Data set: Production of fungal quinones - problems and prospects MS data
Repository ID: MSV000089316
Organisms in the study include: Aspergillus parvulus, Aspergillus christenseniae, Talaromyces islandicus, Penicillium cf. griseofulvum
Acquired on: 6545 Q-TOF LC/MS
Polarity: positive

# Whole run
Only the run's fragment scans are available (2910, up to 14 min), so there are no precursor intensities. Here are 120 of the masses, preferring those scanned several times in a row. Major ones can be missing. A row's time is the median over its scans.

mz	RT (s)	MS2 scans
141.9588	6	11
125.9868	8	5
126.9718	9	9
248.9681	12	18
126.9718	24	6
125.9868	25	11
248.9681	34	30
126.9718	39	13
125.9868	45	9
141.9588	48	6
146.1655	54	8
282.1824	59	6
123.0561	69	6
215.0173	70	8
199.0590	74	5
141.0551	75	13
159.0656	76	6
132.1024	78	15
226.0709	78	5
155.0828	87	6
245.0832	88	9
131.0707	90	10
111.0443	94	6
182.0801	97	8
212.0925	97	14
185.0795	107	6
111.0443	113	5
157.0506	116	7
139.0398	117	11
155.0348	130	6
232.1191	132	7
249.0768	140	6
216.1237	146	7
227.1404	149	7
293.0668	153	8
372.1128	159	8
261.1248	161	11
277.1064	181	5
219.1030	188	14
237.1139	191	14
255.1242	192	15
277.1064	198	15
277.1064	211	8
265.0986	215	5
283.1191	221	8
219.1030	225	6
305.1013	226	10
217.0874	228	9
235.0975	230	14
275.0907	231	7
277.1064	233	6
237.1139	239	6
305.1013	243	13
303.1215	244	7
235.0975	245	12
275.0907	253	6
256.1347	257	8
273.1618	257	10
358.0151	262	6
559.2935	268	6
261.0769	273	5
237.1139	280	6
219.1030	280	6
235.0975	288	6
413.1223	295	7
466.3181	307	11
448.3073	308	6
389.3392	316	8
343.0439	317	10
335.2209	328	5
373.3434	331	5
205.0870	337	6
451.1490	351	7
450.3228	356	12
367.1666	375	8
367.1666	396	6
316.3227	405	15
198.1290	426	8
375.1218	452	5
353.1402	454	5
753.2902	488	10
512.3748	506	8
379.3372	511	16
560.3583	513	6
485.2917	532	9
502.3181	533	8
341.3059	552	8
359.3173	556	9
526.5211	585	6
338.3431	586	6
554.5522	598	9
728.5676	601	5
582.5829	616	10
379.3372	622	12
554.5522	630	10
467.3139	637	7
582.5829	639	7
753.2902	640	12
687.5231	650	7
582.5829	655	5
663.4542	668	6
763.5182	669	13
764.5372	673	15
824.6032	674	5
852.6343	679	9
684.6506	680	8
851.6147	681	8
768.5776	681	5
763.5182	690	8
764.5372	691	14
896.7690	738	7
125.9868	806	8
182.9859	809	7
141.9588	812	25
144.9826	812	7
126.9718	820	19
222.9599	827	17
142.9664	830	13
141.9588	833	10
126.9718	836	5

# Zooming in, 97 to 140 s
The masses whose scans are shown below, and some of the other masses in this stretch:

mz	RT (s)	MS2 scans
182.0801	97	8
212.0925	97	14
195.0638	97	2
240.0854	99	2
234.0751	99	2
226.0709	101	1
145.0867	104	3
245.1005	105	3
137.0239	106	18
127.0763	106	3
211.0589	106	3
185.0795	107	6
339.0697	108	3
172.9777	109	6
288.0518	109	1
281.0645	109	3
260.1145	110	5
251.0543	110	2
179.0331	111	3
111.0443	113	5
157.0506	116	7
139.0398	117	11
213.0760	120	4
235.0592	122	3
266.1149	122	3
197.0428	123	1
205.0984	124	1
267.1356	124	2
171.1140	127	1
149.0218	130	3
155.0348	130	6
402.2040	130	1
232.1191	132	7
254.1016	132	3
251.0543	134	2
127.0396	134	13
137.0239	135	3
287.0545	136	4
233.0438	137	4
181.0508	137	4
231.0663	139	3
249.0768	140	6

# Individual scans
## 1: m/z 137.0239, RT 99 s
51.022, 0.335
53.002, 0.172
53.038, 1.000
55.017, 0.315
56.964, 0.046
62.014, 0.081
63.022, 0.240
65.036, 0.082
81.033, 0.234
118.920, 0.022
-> Ion formula C7H5O3+; adduct and structure open. May be an in-source fragment. (p = 1.00).
Peak assignments:
- 81.033 C5H5O+ (C2O2 lost)
- 63.022 C5H3+ (C2H2O3 lost)
- 55.017 C3H3O+ (C4H2O2 lost)
- 53.038 C4H5+ (C3O3 lost)
- 53.002 C3HO+ (C4H4O2 lost)
- 51.022 C4H3+ (C3H2O3 lost)

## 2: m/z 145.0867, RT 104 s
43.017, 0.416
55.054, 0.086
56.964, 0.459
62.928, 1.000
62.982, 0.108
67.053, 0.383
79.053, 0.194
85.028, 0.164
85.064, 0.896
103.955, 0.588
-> Likely formula C7H12O3 ([M+H]+, ion C7H13O3+). Some main peaks are unassigned, so the spectrum may be mixed.

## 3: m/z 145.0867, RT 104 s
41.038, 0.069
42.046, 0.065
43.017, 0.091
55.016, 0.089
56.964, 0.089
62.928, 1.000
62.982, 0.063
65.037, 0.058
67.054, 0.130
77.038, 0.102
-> Likely formula C7H12O3 ([M+H]+, ion C7H13O3+). Some main peaks are unassigned, so the spectrum may be mixed.

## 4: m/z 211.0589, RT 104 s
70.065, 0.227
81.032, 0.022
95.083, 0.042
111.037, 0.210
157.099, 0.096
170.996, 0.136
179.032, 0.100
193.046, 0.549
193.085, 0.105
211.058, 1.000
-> Precursor loses H2O to 193.046.

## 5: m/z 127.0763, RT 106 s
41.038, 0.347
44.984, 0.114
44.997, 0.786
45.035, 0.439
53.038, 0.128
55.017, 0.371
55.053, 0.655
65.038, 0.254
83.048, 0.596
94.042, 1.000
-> Ion formula probably C7H11O2+. (p = 0.71).
Peak assignments:
- 94.042 C6H6O+•
- 83.048 C5H7O+ (C2H4O lost)
- 65.038 C5H5+ (C2H6O2 lost)
- 55.053 C4H7+ (C3H4O2 lost)
- 55.017 C3H3O+ (C4H8O lost)
- 53.038 C4H5+ (C3H6O2 lost)
- 44.997 CHO2+ (C6H10 lost)
- 41.038 C3H5+ (C4H6O2 lost)
Structure candidates for C7H10O2 [M+H]+, most likely first:
- 1-hydroxyhepta-1,4-dien-3-one, CCC=CC(=O)C=CO 9%
- 2-ethenoxy-3,6-dihydro-2H-pyran, C=COC1CC=CCO1 3%
- something else 88%

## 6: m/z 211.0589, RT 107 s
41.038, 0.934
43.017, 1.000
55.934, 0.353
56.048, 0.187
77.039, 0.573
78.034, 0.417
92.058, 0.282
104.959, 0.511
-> Ion formula probably C8H12NaO5+. Another ion of the same compound would help confirm this. (p = 0.63).
Peak assignments:
- 77.039 C6H5+
- 43.017 C2H3O+
- 41.038 C3H5+

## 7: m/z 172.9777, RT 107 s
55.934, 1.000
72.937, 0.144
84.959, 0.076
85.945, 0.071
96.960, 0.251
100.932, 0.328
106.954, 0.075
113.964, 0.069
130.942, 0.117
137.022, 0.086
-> Likely inorganic or metal-containing ion. (p = 0.80)

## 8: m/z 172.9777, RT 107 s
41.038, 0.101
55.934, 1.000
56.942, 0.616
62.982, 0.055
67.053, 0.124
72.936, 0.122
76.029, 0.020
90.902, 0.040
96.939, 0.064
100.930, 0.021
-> Likely inorganic or metal-containing ion. (p = 0.80)

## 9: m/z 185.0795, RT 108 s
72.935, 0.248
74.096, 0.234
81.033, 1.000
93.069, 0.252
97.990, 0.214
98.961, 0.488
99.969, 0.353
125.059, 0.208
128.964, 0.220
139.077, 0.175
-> By mass alone: 125.059 C7H9O2+.

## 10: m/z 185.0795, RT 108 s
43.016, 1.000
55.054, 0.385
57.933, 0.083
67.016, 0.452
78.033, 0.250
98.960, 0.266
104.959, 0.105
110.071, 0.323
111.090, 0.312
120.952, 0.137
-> By mass alone: 111.090 C6H11N2+, 78.033 C5H4N+, 55.054 C4H7+.

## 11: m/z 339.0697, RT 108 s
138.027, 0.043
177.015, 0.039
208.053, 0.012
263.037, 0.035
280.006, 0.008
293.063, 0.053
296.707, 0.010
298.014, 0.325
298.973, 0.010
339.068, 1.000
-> Precursor loses CH2O2 to 293.063, C6H10O5 to 177.015.

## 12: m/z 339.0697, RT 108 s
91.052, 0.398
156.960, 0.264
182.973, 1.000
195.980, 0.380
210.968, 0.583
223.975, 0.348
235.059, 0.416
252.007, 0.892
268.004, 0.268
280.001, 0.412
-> Unassigned.

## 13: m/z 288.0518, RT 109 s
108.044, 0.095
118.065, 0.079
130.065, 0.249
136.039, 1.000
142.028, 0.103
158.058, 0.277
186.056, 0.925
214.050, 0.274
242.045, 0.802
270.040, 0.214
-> Likely formula C14H9NO6 ([M+H]+, ion C14H10NO6+). (p = 0.96).
Peak assignments:
- 270.040 C14H8NO5+ (H2O lost)
- 242.045 C13H8NO4+ (CH2O2 lost)
- 214.050 C12H8NO3+ (C2H2O3 lost)
- 136.039 C7H6NO2+
- 108.044 C6H6NO+
Structure candidates for C14H9NO6 [M+H]+, most likely first:
- Cc1cc2oc3cc(O)c(O)c(C(=O)O)c3c(=O)c2cn1 46%
- something else 54%

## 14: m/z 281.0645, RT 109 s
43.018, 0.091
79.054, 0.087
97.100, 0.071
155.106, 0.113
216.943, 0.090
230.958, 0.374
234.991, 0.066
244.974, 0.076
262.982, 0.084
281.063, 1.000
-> By mass alone: 79.054 C6H7+, 43.018 C2H3O+.

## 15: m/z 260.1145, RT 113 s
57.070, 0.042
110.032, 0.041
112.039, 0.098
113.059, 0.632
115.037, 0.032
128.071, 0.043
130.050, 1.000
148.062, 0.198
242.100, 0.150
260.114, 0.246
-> Likely formula C11H17NO6 ([M+H]+, ion C11H18NO6+). (p = 0.81).
Peak assignments:
- 260.114 precursor
- 242.100 C11H16NO5+ (H2O lost)
- 130.050 C5H8NO3+
- 128.071 C6H10NO2+
- 113.059 C6H9O2+
- 112.039 C5H6NO2+
- 57.070 C4H9+

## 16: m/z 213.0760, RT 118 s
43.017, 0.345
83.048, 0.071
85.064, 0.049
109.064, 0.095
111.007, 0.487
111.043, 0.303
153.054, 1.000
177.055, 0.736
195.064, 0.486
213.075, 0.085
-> Likely formula C10H12O5 ([M+H]+, ion C10H13O5+). (p = 0.95).
Peak assignments:
- 213.075 precursor
- 195.064 C10H11O4+ (H2O lost)
- 177.055 C10H9O3+ (2 H2O lost)
- 153.054 C8H9O3+ (C2H4O2 lost)
- 111.043 C6H7O2+
- 111.007 C5H3O3+
- 109.064 C7H9O+
- 85.064 C5H9O+
- 83.048 C5H7O+
- 43.017 C2H3O+
Structure candidates for C10H12O5 [M+H]+, most likely first:
- CC(=O)CC(O)Cc1cc(O)cc(=O)o1 (in silico) 11%
- something else 89%

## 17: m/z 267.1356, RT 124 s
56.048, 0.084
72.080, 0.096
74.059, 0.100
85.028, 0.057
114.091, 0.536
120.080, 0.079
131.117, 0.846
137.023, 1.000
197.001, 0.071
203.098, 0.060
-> Likely formula C13H18N2O4 ([M+H]+, ion C13H19N2O4+). (p = 0.97). Likely class: Benzene and substituted derivatives.
Peak assignments:
- 137.023 C7H5O3+
- 131.117 C6H15N2O+
- 120.080 C8H10N+
- 114.091 C6H12NO+
- 85.028 C4H5O2+
- 74.059 C3H8NO+
- 72.080 C4H10N+
Structure candidates for C13H18N2O4 [M+H]+, most likely first:
- CC(=O)NCCCCNC(=O)c1cccc(O)c1O (in silico) 21%
- something else 79%

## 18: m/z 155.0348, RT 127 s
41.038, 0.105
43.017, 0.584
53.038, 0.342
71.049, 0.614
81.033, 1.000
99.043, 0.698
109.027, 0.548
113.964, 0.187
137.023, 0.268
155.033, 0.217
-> Tentative: patulin (C7H6O4, [M+H]+), O=C1C=C2C(=CCOC2O)O1, or a close isomer.
Peak assignments:
- 155.033 precursor
- 137.023 C7H5O3+ (H2O lost)
- 109.027 C6H5O2+ (CH2O2 lost)
- 99.043 C5H7O2+ (C2O2 lost)
- 81.033 C5H5O+ (C2H2O3 lost)
- 71.049 C4H7O+ (C3O3 lost)
- 53.038 C4H5+

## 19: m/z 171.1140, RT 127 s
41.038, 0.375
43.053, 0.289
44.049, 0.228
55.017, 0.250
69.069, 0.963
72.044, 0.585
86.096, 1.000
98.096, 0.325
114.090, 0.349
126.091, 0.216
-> Likely formula C8H14N2O2 ([M+H]+, ion C8H15N2O2+). (p = 0.98). Likely class: Carboxylic acids and derivatives.
Peak assignments:
- 126.091 C7H12NO+ (CH3NO lost)
- 114.090 C6H12NO+ (C2H3NO lost)
- 98.096 C6H12N+ (C2H3NO2 lost)
- 86.096 C5H12N+ (C3H3NO2 lost)
- 72.044 C3H6NO+ (C5H9NO lost)
- 69.069 C5H9+
- 55.017 C3H3O+
- 44.049 C2H6N+
- 43.053 C3H7+
- 41.038 C3H5+
Structure candidates for C8H14N2O2 [M+H]+, most likely first:
- 3-(2-methylpropyl)piperazine-2,5-dione, CC(C)CC1NC(=O)CNC1=O 23%
- something else 77%

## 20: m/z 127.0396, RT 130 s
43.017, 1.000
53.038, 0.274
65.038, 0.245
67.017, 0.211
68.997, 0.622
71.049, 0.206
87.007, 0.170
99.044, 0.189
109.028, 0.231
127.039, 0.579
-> Ion formula C6H7O3+; adduct and structure open. (p = 0.99).
Peak assignments:
- 127.039 precursor
- 109.028 C6H5O2+ (H2O lost)
- 99.044 C5H7O2+ (CO lost)
- 87.007 C3H3O3+ (C3H4 lost)
- 71.049 C4H7O+ (C2O2 lost)
- 68.997 C3HO2+ (C3H6O lost)
- 67.017 C4H3O+ (C2H4O2 lost)
- 65.038 C5H5+ (CH2O3 lost)
- 53.038 C4H5+ (C2H2O3 lost)
- 43.017 C2H3O+ (C4H4O2 lost)

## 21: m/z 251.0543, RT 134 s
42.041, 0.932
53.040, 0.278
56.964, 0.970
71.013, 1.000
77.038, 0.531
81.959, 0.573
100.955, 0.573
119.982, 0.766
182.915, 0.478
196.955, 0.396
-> Likely inorganic or metal-containing ion. (p = 0.65)

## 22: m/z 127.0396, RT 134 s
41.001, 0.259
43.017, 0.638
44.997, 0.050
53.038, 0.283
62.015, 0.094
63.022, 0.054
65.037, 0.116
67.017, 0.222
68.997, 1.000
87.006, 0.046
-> Ion formula C6H7O3+; adduct and structure open. (p = 0.99).
Peak assignments:
- 87.006 C3H3O3+ (C3H4 lost)
- 68.997 C3HO2+ (C3H6O lost)
- 67.017 C4H3O+ (C2H4O2 lost)
- 63.022 C5H3+ (CH2O2 + H2O lost)
- 53.038 C4H5+ (C2H2O3 lost)
- 44.997 CHO2+ (C5H6O lost)
- 43.017 C2H3O+ (C4H4O2 lost)
- 41.001 C2HO+ (C4H6O2 lost)

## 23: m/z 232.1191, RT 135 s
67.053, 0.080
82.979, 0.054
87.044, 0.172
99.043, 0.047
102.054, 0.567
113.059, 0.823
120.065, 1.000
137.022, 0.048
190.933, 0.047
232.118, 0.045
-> Likely formula C10H17NO5 ([M+H]+, ion C10H18NO5+). (p = 0.94).
Peak assignments:
- 232.118 precursor
- 137.022 C7H5O3+
- 120.065 C4H10NO3+
- 113.059 C6H9O2+
- 102.054 C4H8NO2+
- 99.043 C5H7O2+
- 87.044 C4H7O2+
- 67.053 C5H7+
Structure candidates for C10H17NO5 [M+H]+, most likely first:
- CC(=CC(=O)N(O)CCCC(=O)O)CCO (in silico) 21%
- something else 79%

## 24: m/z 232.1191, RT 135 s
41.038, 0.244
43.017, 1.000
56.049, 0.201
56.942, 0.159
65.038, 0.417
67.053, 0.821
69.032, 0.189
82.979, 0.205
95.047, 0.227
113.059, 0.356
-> Likely formula C10H17NO5 ([M+H]+, ion C10H18NO5+). (p = 0.92).
Peak assignments:
- 113.059 C6H9O2+
- 69.032 C4H5O+
- 67.053 C5H7+
- 65.038 C5H5+
- 56.049 C3H6N+
- 43.017 C2H3O+
- 41.038 C3H5+
Structure candidates for C10H17NO5 [M+H]+, most likely first:
- CC(=CC(=O)N(O)CCCC(=O)O)CCO (in silico) 15%
- something else 85%

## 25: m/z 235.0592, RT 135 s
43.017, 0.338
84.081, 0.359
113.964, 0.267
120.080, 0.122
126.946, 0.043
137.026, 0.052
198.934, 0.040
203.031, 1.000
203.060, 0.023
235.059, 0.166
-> Precursor loses CH4O to 203.031. By mass alone: 43.017 C2H3O+.

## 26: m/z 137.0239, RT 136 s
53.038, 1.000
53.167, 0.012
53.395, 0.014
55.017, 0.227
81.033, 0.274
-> Ion formula C7H5O3+; adduct and structure open. (p = 1.00).
Peak assignments:
- 81.033 C5H5O+ (C2O2 lost)
- 55.017 C3H3O+ (C4H2O2 lost)
- 53.038 C4H5+ (C3O3 lost)
Structure candidates for C7H4O3 [M+H]+, most likely first:
- 2,5-dihydroxybicyclo[4.1.0]hepta-1,3,5-trien-7-one, O=c1c2c(O)ccc(O)c12 7%
- furo[2,3-b]pyran-6-one, O=c1ccc2ccoc2o1 5%
- O=c1ccoc2ccoc12 (in silico) 4%
- furo[3,4-b]pyran-4-one, O=c1ccoc2cocc12 3%
- something else 81%

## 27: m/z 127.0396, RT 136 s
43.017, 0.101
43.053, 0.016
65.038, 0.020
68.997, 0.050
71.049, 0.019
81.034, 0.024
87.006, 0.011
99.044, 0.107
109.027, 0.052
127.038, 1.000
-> Ion formula C6H7O3+; adduct and structure open. (p = 0.99). Likely class: Pyrans.
Peak assignments:
- 127.038 precursor
- 109.027 C6H5O2+ (H2O lost)
- 99.044 C5H7O2+ (CO lost)
- 81.034 C5H5O+ (CH2O2 lost)
- 71.049 C4H7O+ (C2O2 lost)
- 68.997 C3HO2+ (C3H6O lost)
- 65.038 C5H5+ (CH2O3 lost)
- 43.017 C2H3O+ (C4H4O2 lost)

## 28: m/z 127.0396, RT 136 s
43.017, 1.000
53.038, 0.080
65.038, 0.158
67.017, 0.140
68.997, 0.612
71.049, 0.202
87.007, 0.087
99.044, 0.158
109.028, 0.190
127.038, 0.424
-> Ion formula C6H7O3+; adduct and structure open. (p = 0.99). Likely class: Pyrans.
Peak assignments:
- 127.038 precursor
- 109.028 C6H5O2+ (H2O lost)
- 99.044 C5H7O2+ (CO lost)
- 87.007 C3H3O3+ (C3H4 lost)
- 71.049 C4H7O+ (C2O2 lost)
- 68.997 C3HO2+ (C3H6O lost)
- 67.017 C4H3O+ (C2H4O2 lost)
- 65.038 C5H5+ (CH2O3 lost)
- 53.038 C4H5+ (C2H2O3 lost)
- 43.017 C2H3O+ (C4H4O2 lost)

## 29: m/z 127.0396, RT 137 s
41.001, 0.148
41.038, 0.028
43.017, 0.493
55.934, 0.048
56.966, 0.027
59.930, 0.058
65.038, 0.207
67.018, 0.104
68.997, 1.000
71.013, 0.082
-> Ion formula C6H7O3+; adduct and structure open. (p = 0.99).
Peak assignments:
- 71.013 C3H3O2+ (C3H4O lost)
- 68.997 C3HO2+ (C3H6O lost)
- 67.018 C4H3O+ (C2H4O2 lost)
- 65.038 C5H5+ (CH2O3 lost)
- 43.017 C2H3O+ (C4H4O2 lost)

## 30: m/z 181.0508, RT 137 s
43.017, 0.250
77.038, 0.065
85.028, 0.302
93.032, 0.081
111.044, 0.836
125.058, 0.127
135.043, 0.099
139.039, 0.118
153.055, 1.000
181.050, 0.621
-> Ion formula C9H9O4+; adduct and structure open. (p = 1.00).
Peak assignments:
- 181.050 precursor
- 153.055 C8H9O3+ (CO lost)
- 139.039 C7H7O3+ (C2H2O lost)
- 135.043 C8H7O2+ (CH2O2 lost)
- 111.044 C6H7O2+ (C3H2O2 lost)
- 93.032 C6H5O+ (C3H4O3 lost)
- 85.028 C4H5O2+ (C5H4O2 lost)
- 77.038 C6H5+
- 43.017 C2H3O+

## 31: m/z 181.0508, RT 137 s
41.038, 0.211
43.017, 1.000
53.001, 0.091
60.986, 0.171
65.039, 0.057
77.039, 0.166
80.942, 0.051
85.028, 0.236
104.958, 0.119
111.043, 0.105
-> Likely formula C9H8O4 ([M+H]+, ion C9H9O4+). A better scan would help confirm this. (p = 0.82).
Peak assignments:
- 111.043 C6H7O2+ (C3H2O2 lost)
- 85.028 C4H5O2+ (C5H4O2 lost)
- 77.039 C6H5+
- 65.039 C5H5+
- 53.001 C3HO+
- 43.017 C2H3O+
- 41.038 C3H5+
Structure candidates for C9H8O4 [M+H]+, most likely first:
- 4-acetoxybenzoic acid, CC(=O)Oc1ccc(C(=O)O)cc1 7%
- 2-methyl-7,8-dihydropyrano[3,2-b]pyran-4,6-dione, Cc1cc(=O)c2c(o1)CCC(=O)O2 4%
- 5-(2-methyl-1,3-dioxol-2-yl)furan-2-carbaldehyde, CC1(c2ccc(C=O)o2)OC=CO1 3%
- something else 86%

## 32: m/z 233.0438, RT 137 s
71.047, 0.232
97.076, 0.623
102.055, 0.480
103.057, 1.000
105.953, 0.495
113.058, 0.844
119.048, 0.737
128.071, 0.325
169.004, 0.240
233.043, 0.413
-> Ion formula probably C5H14O8P+. A better scan would help confirm this. Some main peaks are unassigned, so the spectrum may be mixed.

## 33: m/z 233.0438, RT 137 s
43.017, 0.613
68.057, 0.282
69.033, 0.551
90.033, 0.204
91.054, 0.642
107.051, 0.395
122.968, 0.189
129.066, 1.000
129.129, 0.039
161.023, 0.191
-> Ion formula probably C5H14O8P+. A better scan would help confirm this.

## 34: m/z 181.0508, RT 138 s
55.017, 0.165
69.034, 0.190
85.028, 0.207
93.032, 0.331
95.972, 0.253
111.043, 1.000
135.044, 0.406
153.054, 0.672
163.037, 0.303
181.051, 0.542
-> Precursor loses CO to 153.054, CH2O2 to 135.044. Tentative formulas, best first: C9H9O4+, score 0.96. Under C9H9O4+: assigned ions: 153.054 C8H9O3+, 135.044 C8H7O2+, 111.043 C6H7O2+, 85.028 C4H5O2+, 69.034 C4H5O+, 55.017 C3H3O+.

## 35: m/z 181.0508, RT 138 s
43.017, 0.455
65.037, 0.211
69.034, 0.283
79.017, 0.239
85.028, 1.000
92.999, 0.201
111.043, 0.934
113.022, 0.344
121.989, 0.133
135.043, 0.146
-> Ion formula C9H9O4+; adduct and structure open. (p = 0.96).
Peak assignments:
- 135.043 C8H7O2+ (CH2O2 lost)
- 111.043 C6H7O2+ (C3H2O2 lost)
- 85.028 C4H5O2+ (C5H4O2 lost)
- 79.017 C5H3O+
- 69.034 C4H5O+
- 43.017 C2H3O+

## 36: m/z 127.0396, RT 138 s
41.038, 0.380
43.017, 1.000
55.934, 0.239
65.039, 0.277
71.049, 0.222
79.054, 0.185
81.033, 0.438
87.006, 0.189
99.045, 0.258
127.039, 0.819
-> Ion formula C6H7O3+; adduct and structure open. (p = 1.00).
Peak assignments:
- 127.039 precursor
- 87.006 C3H3O3+ (C3H4 lost)
- 81.033 C5H5O+ (CH2O2 lost)
- 71.049 C4H7O+ (C2O2 lost)
- 65.039 C5H5+ (CH2O3 lost)
- 43.017 C2H3O+ (C4H4O2 lost)
- 41.038 C3H5+ (C3H2O3 lost)

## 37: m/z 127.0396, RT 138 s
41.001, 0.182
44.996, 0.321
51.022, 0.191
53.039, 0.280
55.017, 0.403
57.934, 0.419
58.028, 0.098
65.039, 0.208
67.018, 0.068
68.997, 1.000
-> Ion formula C6H7O3+; adduct and structure open. (p = 1.00).
Peak assignments:
- 68.997 C3HO2+ (C3H6O lost)
- 67.018 C4H3O+ (C2H4O2 lost)
- 65.039 C5H5+ (CH2O3 lost)
- 55.017 C3H3O+ (C3H4O2 lost)
- 53.039 C4H5+ (C2H2O3 lost)

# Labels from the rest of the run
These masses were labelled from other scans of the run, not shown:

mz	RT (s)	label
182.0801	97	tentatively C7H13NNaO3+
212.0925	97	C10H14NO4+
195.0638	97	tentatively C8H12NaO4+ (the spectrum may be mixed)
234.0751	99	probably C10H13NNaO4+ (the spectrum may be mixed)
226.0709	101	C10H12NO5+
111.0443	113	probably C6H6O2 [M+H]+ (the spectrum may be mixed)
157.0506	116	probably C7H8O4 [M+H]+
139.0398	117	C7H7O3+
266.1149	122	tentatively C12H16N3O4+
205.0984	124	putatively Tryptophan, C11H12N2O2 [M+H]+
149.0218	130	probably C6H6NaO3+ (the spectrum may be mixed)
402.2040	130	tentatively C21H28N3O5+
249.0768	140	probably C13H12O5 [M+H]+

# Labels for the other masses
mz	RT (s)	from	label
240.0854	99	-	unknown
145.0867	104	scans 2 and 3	probably C7H12O3 [M+H]+ (the spectrum may be mixed)
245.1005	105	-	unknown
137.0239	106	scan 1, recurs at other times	C7H5O3+ (perhaps background, or a peak's tail)
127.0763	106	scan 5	tentatively C7H11O2+
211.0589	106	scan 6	tentatively C8H12NaO5+
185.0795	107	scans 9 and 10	unknown
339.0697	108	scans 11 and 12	unknown
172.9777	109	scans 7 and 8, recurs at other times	probably an inorganic or metal-containing ion (perhaps background, or a peak's tail)
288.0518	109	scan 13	probably C14H9NO6 [M+H]+
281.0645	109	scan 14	unknown
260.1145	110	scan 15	probably C11H17NO6 [M+H]+
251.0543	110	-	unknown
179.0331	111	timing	probably [M+Na]+ of the molecule that gives 157.0506 (C7H8O4)
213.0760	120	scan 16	probably C10H12O5 [M+H]+
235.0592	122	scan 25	unknown
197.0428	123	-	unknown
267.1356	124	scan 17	probably C13H18N2O4 [M+H]+
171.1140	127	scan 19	probably C8H14N2O2 [M+H]+
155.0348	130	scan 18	tentatively patulin or an isomer, C7H6O4 [M+H]+
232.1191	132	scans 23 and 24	probably C10H17NO5 [M+H]+
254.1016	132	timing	probably [M+Na]+ of the molecule that gives 232.1191 (C10H17NO5)
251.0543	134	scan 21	probably an inorganic or metal-containing ion
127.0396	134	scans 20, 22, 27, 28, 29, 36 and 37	C6H7O3+
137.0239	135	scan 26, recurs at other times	C7H5O3+ (perhaps background, or a peak's tail)
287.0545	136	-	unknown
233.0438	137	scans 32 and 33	tentatively C5H14O8P+ (the spectrum may be mixed)
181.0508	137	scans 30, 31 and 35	probably C9H8O4 [M+H]+
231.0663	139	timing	probably [M+H-H2O]+ of the molecule that gives 249.0768 (C13H12O5)

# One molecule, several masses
- At 116 s, 2 masses probably come from one molecule, C7H8O4: 157.0506 [M+H]+ and 179.0331 [M+Na]+.
- At 132 s, 2 masses probably come from one molecule, C10H17NO5: 232.1191 [M+H]+ and 254.1016 [M+Na]+.
- At 140 s, 2 masses probably come from one molecule, C13H12O5: 249.0768 [M+H]+ and 231.0663 [M+H-H2O]+.